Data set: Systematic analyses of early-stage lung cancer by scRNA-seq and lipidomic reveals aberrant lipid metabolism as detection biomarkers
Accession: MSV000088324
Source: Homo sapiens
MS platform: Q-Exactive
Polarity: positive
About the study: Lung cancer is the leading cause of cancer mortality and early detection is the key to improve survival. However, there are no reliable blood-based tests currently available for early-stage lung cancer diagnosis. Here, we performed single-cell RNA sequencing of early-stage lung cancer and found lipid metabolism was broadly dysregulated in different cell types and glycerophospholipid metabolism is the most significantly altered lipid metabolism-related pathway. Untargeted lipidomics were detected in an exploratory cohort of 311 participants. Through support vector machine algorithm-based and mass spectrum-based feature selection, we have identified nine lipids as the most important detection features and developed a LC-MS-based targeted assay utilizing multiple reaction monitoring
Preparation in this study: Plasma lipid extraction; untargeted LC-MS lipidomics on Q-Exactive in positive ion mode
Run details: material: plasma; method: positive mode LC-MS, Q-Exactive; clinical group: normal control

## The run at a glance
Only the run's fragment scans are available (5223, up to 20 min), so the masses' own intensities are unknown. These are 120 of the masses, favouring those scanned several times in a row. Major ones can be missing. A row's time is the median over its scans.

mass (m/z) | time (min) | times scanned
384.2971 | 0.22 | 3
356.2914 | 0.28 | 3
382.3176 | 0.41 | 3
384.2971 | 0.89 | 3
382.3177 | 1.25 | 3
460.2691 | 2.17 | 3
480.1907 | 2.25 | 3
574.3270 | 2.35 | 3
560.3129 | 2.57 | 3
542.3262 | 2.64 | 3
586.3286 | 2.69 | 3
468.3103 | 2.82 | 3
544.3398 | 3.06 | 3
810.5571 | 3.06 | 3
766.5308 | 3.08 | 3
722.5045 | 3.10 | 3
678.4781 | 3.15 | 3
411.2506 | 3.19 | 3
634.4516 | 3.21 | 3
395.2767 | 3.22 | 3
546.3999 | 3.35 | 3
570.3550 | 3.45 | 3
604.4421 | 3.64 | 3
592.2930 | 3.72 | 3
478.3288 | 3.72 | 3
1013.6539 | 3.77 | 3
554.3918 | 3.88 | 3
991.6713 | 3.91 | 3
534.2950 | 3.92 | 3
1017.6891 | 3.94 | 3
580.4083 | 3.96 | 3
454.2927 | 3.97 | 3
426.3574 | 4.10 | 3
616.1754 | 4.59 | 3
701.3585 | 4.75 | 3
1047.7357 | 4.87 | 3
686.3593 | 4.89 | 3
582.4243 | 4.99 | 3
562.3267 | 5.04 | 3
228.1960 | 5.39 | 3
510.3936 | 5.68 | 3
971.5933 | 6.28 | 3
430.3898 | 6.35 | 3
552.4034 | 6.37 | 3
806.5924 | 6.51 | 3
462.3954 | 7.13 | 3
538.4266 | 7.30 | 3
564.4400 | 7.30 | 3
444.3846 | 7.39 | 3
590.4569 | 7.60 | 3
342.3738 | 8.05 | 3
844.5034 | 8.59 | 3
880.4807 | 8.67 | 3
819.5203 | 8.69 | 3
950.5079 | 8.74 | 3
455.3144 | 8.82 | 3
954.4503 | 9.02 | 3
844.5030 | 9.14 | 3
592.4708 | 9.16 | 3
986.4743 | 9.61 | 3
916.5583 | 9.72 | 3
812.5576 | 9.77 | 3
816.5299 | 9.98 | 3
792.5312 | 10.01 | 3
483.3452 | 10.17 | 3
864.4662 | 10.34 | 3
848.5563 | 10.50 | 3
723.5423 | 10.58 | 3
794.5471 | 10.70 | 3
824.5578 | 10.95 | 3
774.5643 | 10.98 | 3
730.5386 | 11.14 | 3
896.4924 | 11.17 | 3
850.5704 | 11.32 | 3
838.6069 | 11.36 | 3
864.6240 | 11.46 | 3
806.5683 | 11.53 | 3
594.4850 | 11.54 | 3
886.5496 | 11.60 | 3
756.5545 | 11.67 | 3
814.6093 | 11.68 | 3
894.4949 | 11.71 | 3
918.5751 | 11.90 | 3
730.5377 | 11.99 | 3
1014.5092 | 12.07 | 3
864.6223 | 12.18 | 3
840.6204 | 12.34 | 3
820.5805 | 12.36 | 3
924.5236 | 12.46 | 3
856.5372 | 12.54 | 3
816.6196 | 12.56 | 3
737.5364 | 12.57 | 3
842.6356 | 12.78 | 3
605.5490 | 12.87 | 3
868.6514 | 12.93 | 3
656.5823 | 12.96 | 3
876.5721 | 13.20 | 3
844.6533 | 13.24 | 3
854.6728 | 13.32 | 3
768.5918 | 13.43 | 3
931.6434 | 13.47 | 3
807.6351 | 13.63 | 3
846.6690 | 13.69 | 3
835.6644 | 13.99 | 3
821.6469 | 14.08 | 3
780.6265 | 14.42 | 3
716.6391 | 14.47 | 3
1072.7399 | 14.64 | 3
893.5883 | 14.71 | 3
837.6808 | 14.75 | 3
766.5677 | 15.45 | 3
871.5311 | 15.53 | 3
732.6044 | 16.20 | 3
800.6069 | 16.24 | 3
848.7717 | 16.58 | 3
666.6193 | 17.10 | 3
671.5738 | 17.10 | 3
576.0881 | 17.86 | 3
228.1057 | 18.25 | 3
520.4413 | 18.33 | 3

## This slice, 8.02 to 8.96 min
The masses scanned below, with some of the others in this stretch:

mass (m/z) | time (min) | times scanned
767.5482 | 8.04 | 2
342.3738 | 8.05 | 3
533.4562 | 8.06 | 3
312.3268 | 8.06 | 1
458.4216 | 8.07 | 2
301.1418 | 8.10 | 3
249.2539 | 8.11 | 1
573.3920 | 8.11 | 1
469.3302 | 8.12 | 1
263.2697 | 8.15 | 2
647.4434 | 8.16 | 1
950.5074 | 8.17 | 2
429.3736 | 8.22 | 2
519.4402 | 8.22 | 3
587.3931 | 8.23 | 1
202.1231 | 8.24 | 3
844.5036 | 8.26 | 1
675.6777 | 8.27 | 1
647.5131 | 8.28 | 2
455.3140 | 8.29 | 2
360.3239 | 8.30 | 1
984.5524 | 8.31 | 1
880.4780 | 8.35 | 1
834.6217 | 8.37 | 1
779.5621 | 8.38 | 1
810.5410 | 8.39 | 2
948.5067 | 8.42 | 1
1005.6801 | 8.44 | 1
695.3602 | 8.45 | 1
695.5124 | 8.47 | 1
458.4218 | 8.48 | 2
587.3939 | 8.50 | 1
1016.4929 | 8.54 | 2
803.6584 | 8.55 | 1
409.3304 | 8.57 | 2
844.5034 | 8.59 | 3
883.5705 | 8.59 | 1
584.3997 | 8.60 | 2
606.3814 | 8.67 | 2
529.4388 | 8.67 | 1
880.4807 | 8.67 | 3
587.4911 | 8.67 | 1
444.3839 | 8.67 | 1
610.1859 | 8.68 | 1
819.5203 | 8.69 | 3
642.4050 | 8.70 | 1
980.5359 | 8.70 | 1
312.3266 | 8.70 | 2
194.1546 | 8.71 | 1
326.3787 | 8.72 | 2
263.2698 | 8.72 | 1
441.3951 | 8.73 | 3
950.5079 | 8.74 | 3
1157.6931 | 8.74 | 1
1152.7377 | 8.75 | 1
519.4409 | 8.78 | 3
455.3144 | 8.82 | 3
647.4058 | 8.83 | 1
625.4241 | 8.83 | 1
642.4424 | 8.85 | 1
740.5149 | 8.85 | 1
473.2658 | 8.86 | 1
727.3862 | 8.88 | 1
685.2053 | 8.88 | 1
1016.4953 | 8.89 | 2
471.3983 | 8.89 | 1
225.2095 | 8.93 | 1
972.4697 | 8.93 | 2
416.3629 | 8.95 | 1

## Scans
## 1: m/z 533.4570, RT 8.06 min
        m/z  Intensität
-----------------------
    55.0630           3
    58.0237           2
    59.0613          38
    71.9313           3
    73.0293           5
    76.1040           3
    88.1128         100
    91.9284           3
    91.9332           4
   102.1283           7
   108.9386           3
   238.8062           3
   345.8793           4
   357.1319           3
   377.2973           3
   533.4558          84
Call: Ion formula C32H62NaO4+; adduct and structure open. This ion alone may not settle the call. Some main peaks are unassigned, so the spectrum may be mixed.

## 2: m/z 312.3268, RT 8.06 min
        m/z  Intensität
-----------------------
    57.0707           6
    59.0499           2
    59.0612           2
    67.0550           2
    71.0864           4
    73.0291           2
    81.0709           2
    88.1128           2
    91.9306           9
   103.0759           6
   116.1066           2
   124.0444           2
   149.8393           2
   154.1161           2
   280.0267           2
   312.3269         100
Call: Best ion formula, uncertain: C20H42NO+.

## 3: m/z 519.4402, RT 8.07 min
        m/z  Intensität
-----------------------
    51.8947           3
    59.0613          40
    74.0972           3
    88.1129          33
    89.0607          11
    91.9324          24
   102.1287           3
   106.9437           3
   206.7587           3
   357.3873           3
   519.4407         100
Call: Ion formula C31H60NaO4+; adduct and structure open. This ion alone may not settle the call.

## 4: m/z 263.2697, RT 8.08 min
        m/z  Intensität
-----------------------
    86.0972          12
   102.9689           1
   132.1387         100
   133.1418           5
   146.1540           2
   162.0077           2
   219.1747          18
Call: Best ion formula, uncertain: C14H35N2O2+.
Annotated peaks:
86.0972 C5H12N+
132.1387 C7H18NO+

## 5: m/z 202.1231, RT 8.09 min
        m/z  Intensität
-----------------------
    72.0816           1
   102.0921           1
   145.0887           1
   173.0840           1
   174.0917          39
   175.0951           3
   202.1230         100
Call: Tentatively 6-ethoxy-2,4-dimethylquinoline, CCOc1ccc2nc(C)cc(C)c2c1 (C13H15NO, [M+H]+).
Chance of each structure for C13H15NO [M+H]+:
6-ethoxy-2,4-dimethylquinoline, CCOc1ccc2nc(C)cc(C)c2c1: 0.66
something else: 0.34
Annotated peaks:
174.0917 C11H12NO+
202.1230 precursor

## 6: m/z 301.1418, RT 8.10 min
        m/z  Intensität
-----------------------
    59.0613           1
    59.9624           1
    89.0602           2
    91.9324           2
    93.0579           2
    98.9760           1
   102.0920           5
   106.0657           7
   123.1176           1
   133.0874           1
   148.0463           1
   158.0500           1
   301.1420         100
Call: Low-mass fragments fit 123.1176 C9H15+, 106.0657 C7H8N+, 89.0602 C4H9O2+, 59.0613 C2H7N2+. Commonly read as 89.0602 (polyethylene glycol unit), though other structures fit.

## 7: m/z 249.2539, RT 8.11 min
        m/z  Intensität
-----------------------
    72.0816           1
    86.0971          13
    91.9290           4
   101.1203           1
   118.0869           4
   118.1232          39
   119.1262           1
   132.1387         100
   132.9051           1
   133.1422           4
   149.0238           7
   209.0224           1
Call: Low-mass fragments fit 132.1387 C7H18NO+, 118.1232 C6H16NO+.

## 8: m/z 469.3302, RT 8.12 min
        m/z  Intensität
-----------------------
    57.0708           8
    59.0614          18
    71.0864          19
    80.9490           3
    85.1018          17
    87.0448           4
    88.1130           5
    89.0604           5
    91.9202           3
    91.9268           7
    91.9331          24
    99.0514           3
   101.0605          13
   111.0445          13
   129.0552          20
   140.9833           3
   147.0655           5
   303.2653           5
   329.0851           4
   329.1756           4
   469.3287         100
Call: Best ion formula, uncertain: C28H46NaO4+. This ion alone may not settle the call.
Annotated peaks:
57.0708 C4H9+
71.0864 C5H11+
85.1018 C6H13+
87.0448 C4H7O2+
101.0605 C5H9O2+
111.0445 C6H7O2+
129.0552 C6H9O3+
147.0655 C6H11O4+
303.2653 C19H36NaO+
329.1756 C18H26NaO4+
469.3287 precursor

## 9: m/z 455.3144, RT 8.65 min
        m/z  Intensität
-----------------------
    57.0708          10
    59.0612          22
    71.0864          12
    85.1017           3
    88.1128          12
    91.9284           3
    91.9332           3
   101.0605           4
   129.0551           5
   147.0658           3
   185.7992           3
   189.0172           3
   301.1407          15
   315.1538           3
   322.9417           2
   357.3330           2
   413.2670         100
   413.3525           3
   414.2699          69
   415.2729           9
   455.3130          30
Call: Best ion formula, uncertain: C27H44NaO4+.
Chance of each structure for C27H44O4 [M+Na]+:
1-O-hexadecyl 2-O-propan-2-yl benzene-1,2-dicarboxylate, CCCCCCCCCCCCCCCCOC(=O)c1ccccc1C(=O)OC(C)C: 0.29
something else: 0.71
Annotated peaks:
57.0708 C4H9+
71.0864 C5H11+
101.0605 C5H9O2+
129.0551 C6H9O3+
301.1407 C16H22NaO4+
413.2670 C24H38NaO4+
455.3130 precursor

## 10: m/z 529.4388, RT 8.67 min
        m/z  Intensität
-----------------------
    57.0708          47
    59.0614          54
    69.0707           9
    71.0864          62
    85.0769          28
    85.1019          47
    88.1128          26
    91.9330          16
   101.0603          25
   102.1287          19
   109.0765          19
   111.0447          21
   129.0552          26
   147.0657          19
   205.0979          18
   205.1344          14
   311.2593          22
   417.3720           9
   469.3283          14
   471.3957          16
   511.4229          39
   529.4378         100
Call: Low-mass fragments fit 109.0765 C6H9N2+, 102.1287 C6H16N+, 88.1128 C5H14N+, 85.1019 C6H13+, 85.0769 C4H9N2+, 71.0864 C5H11+, 69.0707 C5H9+, 59.0614 C2H7N2+, 57.0708 C4H9+. Tentative formulas, best first: C33H57N2O3+, score 0.13.

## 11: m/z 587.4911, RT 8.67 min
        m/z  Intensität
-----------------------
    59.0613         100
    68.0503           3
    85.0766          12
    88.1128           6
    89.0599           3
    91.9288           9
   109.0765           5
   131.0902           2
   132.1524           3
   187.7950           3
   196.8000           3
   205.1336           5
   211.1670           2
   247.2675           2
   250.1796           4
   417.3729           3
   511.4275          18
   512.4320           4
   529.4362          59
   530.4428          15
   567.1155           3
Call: Low-mass fragments fit 109.0765 C6H9N2+, 88.1128 C5H14N+, 85.0766 C4H9N2+, 59.0613 C2H7N2+.

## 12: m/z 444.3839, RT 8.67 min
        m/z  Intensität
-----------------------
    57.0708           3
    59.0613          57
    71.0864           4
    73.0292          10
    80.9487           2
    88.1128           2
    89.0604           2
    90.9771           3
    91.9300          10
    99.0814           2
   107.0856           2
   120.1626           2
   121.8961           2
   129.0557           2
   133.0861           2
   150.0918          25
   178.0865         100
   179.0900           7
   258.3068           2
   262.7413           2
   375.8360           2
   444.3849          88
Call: Low-mass fragments fit 73.0292 C3H5O2+, 59.0613 C2H7N2+.

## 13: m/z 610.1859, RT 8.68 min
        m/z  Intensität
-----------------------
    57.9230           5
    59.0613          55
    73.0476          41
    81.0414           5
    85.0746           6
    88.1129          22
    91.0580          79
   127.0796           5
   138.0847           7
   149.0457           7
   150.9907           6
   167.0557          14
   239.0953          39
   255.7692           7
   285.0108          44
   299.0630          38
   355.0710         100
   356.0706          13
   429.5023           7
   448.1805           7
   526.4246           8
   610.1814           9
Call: Reads as siloxane background ion.

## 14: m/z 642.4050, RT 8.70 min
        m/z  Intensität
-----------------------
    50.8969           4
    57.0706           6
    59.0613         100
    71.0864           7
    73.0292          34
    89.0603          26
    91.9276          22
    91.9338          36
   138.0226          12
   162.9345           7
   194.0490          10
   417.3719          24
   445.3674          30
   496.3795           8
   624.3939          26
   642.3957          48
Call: Low-mass fragments fit 89.0603 C4H9O2+, 73.0292 C3H5O2+, 71.0864 C5H11+, 59.0613 C2H7N2+, 57.0706 C4H9+. Commonly read as 89.0603 (polyethylene glycol unit), though other structures fit.

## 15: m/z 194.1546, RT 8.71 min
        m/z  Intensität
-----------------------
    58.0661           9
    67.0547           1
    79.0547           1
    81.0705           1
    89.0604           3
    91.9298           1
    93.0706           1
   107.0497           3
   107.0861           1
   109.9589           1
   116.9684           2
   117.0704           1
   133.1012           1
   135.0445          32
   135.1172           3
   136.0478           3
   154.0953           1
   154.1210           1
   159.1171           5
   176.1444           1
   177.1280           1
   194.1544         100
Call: C12H20NO+; most likely C12H19NO as [M+H]+. No structure assigned.

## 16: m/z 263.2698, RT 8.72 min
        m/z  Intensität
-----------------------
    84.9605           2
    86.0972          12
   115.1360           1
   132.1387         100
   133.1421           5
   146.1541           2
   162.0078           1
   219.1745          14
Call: Best ion formula, uncertain: C14H35N2O2+.
Annotated peaks:
86.0972 C5H12N+
132.1387 C7H18NO+

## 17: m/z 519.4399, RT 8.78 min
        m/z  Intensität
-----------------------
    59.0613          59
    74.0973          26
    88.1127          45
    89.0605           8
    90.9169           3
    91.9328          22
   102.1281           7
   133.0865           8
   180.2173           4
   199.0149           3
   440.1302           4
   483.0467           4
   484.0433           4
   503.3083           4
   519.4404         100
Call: Ion formula C31H60NaO4+; adduct and structure open. This ion alone may not settle the call. Some main peaks are unassigned, so the spectrum may be mixed.

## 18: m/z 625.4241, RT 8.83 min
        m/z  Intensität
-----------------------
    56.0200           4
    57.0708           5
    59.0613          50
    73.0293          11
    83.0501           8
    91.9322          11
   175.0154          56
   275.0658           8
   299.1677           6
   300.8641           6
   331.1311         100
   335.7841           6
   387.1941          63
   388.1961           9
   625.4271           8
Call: Low-mass fragments fit 73.0293 C3H5O2+, 59.0613 C2H7N2+, 57.0708 C4H9+.

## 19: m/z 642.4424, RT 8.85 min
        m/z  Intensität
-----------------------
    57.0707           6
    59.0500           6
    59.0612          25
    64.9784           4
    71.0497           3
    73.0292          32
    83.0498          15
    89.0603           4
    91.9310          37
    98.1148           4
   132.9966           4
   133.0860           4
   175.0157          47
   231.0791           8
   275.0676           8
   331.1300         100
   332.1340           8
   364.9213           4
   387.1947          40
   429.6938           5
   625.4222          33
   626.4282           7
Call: Mass differences fit NH3 to 625.4222. Low-mass fragments fit 73.0292 C3H5O2+, 59.0612 C2H7N2+, 59.0500 C3H7O+, 57.0707 C4H9+.

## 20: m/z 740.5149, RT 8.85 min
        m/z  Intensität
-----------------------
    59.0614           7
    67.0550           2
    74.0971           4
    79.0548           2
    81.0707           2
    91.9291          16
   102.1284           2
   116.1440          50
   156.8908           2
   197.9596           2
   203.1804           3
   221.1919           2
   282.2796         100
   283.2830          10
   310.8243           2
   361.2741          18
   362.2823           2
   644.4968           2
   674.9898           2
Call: [M+H]+ of C41H74NO8P; a weak lead is CCC=CCC=CCC=CCC=CCCCCCCC(=O)OCC(O)COP(=O)(O)OCCNC(=O)CCCCCCCCCCCCCCC or something close to it. Likely class: Glycerophospholipids.
Annotated peaks:
116.1440 C7H18N+
282.2796 C18H36NO+
361.2741 C23H37O3+

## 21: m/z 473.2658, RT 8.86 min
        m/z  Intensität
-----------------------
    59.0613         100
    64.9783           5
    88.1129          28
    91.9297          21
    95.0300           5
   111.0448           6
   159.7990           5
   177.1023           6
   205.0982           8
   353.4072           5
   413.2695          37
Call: Low-mass fragments fit 88.1129 C5H14N+, 59.0613 C2H7N2+. Tentative formulas, best first: C26H37N2O6+, score 0.17.

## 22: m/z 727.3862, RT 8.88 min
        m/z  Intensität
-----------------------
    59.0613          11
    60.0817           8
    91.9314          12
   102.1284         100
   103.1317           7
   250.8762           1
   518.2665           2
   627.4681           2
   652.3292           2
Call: Low-mass fragments fit 102.1284 C6H16N+, 60.0817 C3H10N+, 59.0613 C2H7N2+.

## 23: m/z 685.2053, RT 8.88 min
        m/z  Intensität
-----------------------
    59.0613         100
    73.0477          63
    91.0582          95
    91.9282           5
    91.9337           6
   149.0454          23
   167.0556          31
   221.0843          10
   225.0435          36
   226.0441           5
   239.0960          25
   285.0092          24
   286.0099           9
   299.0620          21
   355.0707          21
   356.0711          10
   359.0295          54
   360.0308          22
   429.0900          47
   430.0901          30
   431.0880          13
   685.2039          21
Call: Reads as siloxane background ion.

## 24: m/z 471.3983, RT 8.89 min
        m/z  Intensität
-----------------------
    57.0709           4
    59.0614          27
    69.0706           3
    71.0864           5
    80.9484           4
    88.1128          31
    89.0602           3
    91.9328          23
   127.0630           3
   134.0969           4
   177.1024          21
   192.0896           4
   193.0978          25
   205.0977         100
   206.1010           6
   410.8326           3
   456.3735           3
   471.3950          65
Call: Low-mass fragments fit 88.1128 C5H14N+, 59.0614 C2H7N2+.

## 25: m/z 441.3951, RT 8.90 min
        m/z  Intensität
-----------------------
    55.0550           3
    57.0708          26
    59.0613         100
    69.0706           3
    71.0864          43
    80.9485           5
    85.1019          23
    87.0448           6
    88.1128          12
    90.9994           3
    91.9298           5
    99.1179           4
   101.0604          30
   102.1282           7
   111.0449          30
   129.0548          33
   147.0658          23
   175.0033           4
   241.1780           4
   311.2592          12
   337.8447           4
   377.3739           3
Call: C27H53O4+; most likely C27H52O4 as [M+H]+. No structure assigned. Likely class: Fatty Acyls.
Chance of each structure for C27H52O4 [M+H]+:
CCCCCCCCCCCCCOC(=O)CCCCC(=O)OCCCCCCCC (in silico): 0.14
something else: 0.86
Annotated peaks:
57.0708 C4H9+
71.0864 C5H11+
85.1019 C6H13+
87.0448 C4H7O2+
99.1179 C7H15+
101.0604 C5H9O2+
111.0449 C6H7O2+
129.0548 C6H9O3+
147.0658 C6H11O4+
311.2592 C19H35O3+

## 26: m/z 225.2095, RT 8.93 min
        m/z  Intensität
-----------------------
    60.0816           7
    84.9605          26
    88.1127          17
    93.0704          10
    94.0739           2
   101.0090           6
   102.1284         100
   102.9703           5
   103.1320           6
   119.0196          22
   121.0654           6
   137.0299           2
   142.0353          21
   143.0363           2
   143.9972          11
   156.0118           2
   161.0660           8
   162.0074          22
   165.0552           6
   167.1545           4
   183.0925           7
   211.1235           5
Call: Low-mass fragments fit 102.1284 C6H16N+, 88.1127 C5H14N+, 60.0816 C3H10N+.

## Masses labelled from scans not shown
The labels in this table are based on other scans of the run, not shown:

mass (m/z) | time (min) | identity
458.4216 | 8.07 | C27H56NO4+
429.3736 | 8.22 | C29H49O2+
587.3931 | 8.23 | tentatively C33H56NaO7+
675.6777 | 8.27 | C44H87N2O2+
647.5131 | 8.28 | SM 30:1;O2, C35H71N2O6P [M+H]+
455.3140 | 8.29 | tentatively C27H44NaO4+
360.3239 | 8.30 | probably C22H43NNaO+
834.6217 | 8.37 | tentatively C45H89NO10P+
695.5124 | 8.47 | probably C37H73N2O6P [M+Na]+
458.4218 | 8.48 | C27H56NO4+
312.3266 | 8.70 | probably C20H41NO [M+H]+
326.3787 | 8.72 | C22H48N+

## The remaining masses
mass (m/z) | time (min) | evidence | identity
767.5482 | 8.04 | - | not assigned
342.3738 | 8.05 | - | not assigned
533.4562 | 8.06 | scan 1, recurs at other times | probably C32H62NaO4+ (the spectrum may be mixed) (perhaps background, or a peak's tail)
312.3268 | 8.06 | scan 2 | tentatively C20H42NO+
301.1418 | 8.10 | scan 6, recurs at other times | not assigned (perhaps background, or a peak's tail)
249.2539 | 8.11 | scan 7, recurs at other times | not assigned (perhaps background, or a peak's tail)
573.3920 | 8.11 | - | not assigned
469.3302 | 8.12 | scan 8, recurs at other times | tentatively C28H46NaO4+ (perhaps background, or a peak's tail)
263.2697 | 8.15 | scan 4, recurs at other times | tentatively C14H35N2O2+ (perhaps background, or a peak's tail)
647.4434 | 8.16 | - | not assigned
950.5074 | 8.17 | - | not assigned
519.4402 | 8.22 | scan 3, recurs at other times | probably C31H60NaO4+ (perhaps background, or a peak's tail)
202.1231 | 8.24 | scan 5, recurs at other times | tentatively 6-ethoxy-2,4-dimethylquinoline, C13H15NO [M+H]+ (perhaps background, or a peak's tail)
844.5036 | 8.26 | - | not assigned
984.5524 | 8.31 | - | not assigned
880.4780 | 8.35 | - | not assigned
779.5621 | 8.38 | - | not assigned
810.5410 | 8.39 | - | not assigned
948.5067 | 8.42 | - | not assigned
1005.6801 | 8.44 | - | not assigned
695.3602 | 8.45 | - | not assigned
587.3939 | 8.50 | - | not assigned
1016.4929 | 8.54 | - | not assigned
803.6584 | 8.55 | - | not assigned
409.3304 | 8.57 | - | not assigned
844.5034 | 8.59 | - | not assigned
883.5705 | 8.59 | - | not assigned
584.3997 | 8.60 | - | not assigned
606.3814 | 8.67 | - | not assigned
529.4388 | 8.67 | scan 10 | not assigned
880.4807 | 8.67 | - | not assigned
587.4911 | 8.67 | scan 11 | not assigned
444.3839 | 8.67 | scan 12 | not assigned
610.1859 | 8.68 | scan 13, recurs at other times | probably a siloxane background ion (perhaps background, or a peak's tail)
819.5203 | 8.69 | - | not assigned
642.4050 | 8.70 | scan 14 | not assigned
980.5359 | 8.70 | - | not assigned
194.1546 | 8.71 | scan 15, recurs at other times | probably C12H19NO [M+H]+ (perhaps background, or a peak's tail)
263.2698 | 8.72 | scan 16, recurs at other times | tentatively C14H35N2O2+ (perhaps background, or a peak's tail)
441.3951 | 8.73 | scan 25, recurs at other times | probably C27H52O4 [M+H]+ (perhaps background, or a peak's tail)
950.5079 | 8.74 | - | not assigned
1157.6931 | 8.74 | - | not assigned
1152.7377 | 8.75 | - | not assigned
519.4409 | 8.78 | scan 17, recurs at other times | probably C31H60NaO4+ (the spectrum may be mixed) (perhaps background, or a peak's tail)
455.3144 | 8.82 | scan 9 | tentatively C27H44NaO4+
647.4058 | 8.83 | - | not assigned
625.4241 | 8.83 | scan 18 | not assigned
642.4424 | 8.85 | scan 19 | not assigned
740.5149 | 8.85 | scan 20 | tentatively CCC=CCC=CCC=CCC=CCCCCCCC(=O)OCC(O)COP(=O)(O)OCCNC(=O)CCCCCCCCCCCCCCC or an isomer, C41H74NO8P [M+H]+
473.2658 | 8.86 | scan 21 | not assigned
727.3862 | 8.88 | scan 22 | not assigned
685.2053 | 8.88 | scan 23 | probably a siloxane background ion
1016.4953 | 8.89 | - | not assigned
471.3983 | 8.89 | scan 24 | not assigned
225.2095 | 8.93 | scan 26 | not assigned
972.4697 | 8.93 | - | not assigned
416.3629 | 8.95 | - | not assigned